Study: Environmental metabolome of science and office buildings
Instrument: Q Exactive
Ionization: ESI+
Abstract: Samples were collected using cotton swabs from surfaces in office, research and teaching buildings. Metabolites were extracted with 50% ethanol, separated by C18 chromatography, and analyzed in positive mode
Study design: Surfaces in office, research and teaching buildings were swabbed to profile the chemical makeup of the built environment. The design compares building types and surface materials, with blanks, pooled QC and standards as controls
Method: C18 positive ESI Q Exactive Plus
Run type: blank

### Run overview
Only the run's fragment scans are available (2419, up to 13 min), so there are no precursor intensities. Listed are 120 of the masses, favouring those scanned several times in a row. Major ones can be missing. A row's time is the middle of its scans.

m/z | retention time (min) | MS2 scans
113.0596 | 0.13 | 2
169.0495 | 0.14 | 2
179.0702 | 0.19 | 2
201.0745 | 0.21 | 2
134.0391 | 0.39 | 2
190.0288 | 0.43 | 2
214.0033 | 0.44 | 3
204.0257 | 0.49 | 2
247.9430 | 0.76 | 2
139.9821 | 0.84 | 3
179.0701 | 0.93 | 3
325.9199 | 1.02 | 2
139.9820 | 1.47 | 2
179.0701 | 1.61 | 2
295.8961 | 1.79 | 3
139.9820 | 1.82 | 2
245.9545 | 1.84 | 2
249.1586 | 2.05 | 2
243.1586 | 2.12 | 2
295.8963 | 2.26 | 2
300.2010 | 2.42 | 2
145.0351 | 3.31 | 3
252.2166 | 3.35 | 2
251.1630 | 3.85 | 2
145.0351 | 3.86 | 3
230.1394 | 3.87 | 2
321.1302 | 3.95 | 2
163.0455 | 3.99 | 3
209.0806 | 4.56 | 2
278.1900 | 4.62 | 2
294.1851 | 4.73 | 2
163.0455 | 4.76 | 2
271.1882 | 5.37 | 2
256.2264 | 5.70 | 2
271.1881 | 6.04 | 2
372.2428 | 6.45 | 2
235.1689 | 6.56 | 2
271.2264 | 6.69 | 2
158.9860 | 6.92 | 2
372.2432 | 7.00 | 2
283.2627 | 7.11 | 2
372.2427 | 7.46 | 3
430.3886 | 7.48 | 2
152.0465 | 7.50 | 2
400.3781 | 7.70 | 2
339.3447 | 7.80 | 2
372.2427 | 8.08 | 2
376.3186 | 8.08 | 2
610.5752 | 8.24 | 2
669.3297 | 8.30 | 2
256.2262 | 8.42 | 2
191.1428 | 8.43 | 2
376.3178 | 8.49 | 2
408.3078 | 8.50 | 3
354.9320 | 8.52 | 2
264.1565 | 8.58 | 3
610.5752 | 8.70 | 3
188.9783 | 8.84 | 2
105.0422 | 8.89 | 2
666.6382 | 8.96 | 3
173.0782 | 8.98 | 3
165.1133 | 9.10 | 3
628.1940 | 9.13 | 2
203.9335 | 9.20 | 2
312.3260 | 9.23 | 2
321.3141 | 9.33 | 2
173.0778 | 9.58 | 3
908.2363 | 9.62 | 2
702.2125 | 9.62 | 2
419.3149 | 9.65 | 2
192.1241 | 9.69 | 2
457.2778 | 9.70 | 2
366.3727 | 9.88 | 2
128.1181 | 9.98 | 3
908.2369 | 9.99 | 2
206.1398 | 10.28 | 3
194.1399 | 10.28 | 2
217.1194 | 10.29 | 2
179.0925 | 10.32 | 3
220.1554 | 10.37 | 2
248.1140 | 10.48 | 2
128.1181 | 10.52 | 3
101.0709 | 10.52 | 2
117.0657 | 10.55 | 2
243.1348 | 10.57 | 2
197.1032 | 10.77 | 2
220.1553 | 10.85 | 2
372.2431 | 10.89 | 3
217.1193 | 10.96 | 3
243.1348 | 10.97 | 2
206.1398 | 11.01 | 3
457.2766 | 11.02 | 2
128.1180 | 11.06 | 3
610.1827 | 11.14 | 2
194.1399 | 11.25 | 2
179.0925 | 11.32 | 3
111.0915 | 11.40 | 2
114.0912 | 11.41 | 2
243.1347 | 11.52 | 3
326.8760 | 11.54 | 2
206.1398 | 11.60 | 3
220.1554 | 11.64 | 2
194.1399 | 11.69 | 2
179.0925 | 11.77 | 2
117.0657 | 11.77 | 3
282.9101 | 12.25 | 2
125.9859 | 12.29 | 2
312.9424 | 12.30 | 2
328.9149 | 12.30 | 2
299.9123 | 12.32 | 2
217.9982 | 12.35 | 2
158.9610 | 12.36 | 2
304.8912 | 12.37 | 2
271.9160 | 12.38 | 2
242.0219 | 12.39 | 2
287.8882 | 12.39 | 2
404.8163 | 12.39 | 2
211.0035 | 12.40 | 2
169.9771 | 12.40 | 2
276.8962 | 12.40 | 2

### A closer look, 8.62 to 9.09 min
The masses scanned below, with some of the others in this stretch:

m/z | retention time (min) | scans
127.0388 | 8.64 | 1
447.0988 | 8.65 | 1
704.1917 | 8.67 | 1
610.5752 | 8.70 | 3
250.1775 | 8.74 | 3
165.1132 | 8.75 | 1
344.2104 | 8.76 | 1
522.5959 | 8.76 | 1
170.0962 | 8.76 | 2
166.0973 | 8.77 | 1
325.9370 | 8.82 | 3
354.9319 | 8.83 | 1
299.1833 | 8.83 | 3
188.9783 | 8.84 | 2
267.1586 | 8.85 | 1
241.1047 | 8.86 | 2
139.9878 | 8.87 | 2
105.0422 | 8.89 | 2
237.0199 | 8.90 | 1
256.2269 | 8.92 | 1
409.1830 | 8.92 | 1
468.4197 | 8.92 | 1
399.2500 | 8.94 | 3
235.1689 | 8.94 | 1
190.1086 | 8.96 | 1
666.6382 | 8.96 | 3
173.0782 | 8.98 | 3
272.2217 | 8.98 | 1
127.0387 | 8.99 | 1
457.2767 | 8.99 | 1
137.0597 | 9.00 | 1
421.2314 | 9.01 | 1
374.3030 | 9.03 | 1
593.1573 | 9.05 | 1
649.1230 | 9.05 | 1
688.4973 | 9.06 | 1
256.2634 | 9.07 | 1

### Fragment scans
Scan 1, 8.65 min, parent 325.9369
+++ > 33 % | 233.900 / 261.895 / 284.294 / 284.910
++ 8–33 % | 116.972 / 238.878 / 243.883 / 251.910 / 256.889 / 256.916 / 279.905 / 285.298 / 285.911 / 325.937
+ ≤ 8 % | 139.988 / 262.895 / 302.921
Reads as inorganic or metal-containing ion. Confidence 0.80.

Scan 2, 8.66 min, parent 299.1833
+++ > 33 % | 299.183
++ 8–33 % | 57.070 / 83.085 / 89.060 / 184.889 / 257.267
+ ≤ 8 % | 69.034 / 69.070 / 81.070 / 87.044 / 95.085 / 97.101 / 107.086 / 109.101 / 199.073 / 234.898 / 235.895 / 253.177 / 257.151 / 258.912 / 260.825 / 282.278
Best ion formula, uncertain: C14H28NaO5+. This scan alone may not settle the call. Confidence 0.64.
Possible structures for C14H28O5 [M+Na]+ (probability): 2,3,14-trihydroxytetradecanoic acid, O=C(O)C(O)C(O)CCCCCCCCCCCO (10%); other (90%)

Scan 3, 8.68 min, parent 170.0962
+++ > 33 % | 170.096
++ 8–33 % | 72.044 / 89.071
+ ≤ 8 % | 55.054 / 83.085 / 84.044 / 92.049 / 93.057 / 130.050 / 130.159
Fragments: 92.049 C6H6N+, 55.054 C4H7+. The ion is C12H12N+.

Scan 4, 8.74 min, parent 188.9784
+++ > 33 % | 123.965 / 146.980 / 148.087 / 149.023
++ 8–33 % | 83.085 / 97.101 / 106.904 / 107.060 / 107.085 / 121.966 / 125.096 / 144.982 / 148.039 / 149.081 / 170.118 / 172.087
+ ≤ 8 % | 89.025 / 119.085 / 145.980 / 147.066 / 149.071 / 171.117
Reads as inorganic or metal-containing ion. This scan alone may not settle the call. Confidence 0.78.

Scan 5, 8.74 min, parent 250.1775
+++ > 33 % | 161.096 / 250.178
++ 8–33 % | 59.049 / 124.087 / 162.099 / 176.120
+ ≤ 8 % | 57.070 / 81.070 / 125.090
The ion is C13H25NNaO2+. Another ion of the same compound would help confirm this.

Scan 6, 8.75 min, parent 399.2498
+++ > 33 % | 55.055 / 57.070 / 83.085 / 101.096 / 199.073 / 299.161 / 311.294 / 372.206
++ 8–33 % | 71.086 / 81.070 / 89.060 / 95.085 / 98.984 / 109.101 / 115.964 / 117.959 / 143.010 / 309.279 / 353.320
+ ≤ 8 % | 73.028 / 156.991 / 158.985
[M+H]+ of C18H39O7P, probably Tri(butoxyethyl)phosphate, CCCCOCCOP(=O)(OCCOCCCC)OCCOCCCC. Confidence 0.90. Likely class: Organic phosphoric acids and derivatives.
Possible structures for C18H39O7P [M+H]+ (probability): Tri(butoxyethyl)phosphate, CCCCOCCOP(=O)(OCCOCCCC)OCCOCCCC (90%); other (10%)

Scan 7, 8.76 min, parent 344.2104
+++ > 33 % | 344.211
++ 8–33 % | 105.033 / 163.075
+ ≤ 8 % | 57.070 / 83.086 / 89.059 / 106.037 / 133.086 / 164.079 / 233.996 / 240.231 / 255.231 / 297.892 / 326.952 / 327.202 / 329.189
By mass alone: 133.086 C6H13O3+, 89.059 C4H9O2+, 83.086 C6H11+, 57.070 C4H9+.

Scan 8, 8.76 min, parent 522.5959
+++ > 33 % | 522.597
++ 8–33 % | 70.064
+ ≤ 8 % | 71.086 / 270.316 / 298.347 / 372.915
Best ion formula, uncertain: C36H76N+.

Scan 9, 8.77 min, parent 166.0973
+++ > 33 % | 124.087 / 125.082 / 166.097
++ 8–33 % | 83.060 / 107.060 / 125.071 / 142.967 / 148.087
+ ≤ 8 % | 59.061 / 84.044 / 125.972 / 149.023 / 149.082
C8H12N3O+; most likely C8H11N3O as [M+H]+. No structure assigned. Confidence 0.86.
Possible structures for C8H11N3O [M+H]+ (probability): N-(2,5-dimethylpyrimidin-4-yl)acetamide, CC(=O)Nc1nc(C)ncc1C (in silico) (9%); CC(=O)Nc1cnc(C)nc1C (in silico) (4%); CC(=O)Nc1nc(C)cnc1C (in silico) (4%); other (83%)

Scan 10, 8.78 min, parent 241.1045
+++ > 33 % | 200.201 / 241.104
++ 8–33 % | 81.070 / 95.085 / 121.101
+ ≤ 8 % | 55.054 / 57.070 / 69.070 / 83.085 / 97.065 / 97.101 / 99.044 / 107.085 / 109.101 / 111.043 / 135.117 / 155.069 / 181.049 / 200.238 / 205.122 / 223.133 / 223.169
Best ion formula, uncertain: C10H18NaO5+. Confidence 0.73.

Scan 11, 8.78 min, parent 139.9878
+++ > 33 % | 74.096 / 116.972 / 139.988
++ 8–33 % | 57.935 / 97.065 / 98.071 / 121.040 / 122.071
Reads as inorganic or metal-containing ion. This scan alone may not settle the call. Confidence 0.78.

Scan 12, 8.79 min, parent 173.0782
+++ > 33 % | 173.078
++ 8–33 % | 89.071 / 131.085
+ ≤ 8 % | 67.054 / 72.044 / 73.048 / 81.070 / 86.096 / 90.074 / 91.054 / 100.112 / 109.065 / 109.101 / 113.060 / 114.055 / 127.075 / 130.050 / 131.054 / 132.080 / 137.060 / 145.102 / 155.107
By mass alone: 130.050 C5H8NO3+, 114.055 C5H8NO2+.

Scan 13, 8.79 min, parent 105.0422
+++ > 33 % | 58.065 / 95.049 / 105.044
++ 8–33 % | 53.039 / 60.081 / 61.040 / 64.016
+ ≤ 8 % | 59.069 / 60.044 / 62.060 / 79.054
By mass alone: 53.039 C4H5+.

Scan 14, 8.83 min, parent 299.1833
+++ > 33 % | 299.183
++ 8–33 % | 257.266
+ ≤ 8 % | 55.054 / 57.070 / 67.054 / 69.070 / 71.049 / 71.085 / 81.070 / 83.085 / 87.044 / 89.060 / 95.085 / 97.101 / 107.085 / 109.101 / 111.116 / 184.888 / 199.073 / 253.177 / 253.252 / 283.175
Best ion formula, uncertain: C14H28NaO5+. This scan alone may not settle the call. Confidence 0.67.
Possible structures for C14H28O5 [M+Na]+ (probability): 2,3,14-trihydroxytetradecanoic acid, O=C(O)C(O)C(O)CCCCCCCCCCCO (12%); other (88%)

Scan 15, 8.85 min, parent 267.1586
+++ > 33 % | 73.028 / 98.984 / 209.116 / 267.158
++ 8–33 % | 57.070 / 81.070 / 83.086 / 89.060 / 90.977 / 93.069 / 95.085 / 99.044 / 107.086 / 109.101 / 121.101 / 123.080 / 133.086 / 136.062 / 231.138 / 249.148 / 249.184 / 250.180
Best ion formula, uncertain: C15H23O4+. This scan alone may not settle the call. Confidence 0.88.

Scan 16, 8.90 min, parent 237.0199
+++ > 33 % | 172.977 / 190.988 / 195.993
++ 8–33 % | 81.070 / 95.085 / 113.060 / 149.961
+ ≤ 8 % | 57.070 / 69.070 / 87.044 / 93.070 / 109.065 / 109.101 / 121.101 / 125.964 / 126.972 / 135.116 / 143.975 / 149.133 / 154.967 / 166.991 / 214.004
Reads as inorganic or metal-containing ion. Confidence 0.80.

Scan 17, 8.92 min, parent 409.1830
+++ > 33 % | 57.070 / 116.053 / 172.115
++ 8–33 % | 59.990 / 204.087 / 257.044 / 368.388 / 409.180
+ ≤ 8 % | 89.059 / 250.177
Best ion formula, uncertain: C19H30NaO8+. Another ion of the same compound would help confirm this. Some main peaks are unassigned, so the spectrum may be mixed.

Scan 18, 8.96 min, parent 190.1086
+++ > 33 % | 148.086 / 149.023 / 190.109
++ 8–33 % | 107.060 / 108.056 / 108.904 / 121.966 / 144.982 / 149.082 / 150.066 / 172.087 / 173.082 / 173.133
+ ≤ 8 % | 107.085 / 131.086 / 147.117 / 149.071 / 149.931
The ion is C9H12N5+. This scan alone may not settle the call.

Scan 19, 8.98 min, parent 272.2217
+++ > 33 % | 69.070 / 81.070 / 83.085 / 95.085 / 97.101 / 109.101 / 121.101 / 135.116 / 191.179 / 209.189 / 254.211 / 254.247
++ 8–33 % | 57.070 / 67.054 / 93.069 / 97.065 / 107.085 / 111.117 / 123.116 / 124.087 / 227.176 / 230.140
Best ion formula, uncertain: C15H30NO3+. Another ion of the same compound would help confirm this. Confidence 0.56.

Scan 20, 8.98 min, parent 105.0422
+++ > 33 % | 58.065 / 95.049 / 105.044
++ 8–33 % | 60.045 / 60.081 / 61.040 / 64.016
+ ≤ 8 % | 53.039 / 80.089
By mass alone: 60.045 C2H6NO+, 53.039 C4H5+.

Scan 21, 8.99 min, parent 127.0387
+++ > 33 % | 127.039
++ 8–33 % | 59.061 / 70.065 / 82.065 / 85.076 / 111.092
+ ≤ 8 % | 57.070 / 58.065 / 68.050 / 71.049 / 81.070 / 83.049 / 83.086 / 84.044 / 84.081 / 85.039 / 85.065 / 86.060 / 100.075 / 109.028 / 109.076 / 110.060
Neutral losses: H2O to 109.028, CO2 to 83.049. By mass alone: 109.028 C6H5O2+, 85.039 C3H5N2O+, 83.049 C5H7O+, 71.049 C4H7O+.

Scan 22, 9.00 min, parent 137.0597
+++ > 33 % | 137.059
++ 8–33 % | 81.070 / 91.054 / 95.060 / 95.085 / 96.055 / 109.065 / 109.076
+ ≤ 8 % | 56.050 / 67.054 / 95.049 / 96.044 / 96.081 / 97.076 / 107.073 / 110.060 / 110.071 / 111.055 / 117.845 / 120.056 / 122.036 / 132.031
Peaks explained: 109.065 C7H9O+, 91.054 C7H7+, 81.070 C6H9+. C8H9O2+; most likely C8H8O2 as [M+H]+. No structure assigned.

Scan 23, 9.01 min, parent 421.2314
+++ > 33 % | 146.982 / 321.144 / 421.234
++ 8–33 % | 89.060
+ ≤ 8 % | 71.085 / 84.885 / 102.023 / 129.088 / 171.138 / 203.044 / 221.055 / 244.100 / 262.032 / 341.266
[M+Na]+ of C18H39O7P, probably Tri(butoxyethyl)phosphate, CCCCOCCOP(=O)(OCCOCCCC)OCCOCCCC. Confidence 0.86. Likely class: Organic phosphoric acids and derivatives.
Possible structures for C18H39O7P [M+Na]+ (probability): Tri(butoxyethyl)phosphate, CCCCOCCOP(=O)(OCCOCCCC)OCCOCCCC (86%); other (14%)

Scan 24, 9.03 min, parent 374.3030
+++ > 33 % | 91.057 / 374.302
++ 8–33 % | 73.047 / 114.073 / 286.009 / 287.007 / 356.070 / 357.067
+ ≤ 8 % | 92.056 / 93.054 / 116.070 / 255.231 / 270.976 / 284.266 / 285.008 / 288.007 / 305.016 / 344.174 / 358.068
The ion is C22H41NNaO2+. Another ion of the same compound would help confirm this.

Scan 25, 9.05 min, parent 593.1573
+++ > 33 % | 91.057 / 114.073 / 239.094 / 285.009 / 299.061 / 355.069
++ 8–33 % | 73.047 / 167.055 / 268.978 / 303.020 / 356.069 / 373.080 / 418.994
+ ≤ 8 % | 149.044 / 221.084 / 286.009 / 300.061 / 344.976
Reads as siloxane background ion. Confidence 0.95.

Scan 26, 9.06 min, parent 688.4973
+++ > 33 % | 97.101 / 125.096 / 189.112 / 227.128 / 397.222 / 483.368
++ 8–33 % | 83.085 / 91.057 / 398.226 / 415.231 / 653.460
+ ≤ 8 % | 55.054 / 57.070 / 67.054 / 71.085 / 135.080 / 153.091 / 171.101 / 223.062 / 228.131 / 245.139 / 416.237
Best ion formula, uncertain: C37H70NO10+.

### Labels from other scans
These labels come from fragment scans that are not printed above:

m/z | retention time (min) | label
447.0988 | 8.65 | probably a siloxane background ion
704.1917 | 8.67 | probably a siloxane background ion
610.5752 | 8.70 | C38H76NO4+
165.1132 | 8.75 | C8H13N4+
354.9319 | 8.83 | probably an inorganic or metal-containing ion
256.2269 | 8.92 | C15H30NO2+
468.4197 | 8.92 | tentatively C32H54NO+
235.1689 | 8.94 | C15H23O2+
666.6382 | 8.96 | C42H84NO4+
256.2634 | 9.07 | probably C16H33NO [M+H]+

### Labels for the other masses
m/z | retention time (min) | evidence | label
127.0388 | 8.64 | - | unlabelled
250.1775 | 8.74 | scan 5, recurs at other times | probably C13H25NNaO2+ (perhaps background, or a peak's tail)
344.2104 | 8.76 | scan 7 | unlabelled
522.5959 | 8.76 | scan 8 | tentatively C36H76N+
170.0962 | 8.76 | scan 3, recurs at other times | probably C12H12N+ (perhaps background, or a peak's tail)
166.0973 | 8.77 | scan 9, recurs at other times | probably C8H11N3O [M+H]+ (perhaps background, or a peak's tail)
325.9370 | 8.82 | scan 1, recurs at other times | probably an inorganic or metal-containing ion (perhaps background, or a peak's tail)
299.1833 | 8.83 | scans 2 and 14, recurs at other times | tentatively C14H28NaO5+ (perhaps background, or a peak's tail)
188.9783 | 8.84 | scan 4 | probably an inorganic or metal-containing ion
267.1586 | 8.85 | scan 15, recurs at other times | tentatively C15H23O4+ (perhaps background, or a peak's tail)
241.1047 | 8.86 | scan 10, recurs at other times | tentatively C10H18NaO5+ (perhaps background, or a peak's tail)
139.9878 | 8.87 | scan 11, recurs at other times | probably an inorganic or metal-containing ion (perhaps background, or a peak's tail)
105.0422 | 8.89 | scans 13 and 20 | unlabelled
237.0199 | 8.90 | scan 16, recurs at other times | probably an inorganic or metal-containing ion (perhaps background, or a peak's tail)
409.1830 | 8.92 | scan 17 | tentatively C19H30NaO8+ (the spectrum may be mixed)
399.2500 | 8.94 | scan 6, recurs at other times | likely Tri(butoxyethyl)phosphate, C18H39O7P [M+H]+, usually a lab contaminant (perhaps background, or a peak's tail)
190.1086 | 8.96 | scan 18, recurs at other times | probably C9H12N5+ (perhaps background, or a peak's tail)
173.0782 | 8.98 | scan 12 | unlabelled
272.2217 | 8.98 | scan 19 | tentatively C15H30NO3+
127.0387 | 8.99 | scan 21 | unlabelled
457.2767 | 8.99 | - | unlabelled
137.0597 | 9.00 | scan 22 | probably C8H8O2 [M+H]+
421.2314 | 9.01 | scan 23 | likely Tri(butoxyethyl)phosphate, C18H39O7P [M+Na]+, usually a lab contaminant
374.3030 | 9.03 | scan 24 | probably C22H41NNaO2+
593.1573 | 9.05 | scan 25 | probably a siloxane background ion
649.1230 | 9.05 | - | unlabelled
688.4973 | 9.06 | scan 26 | tentatively C37H70NO10+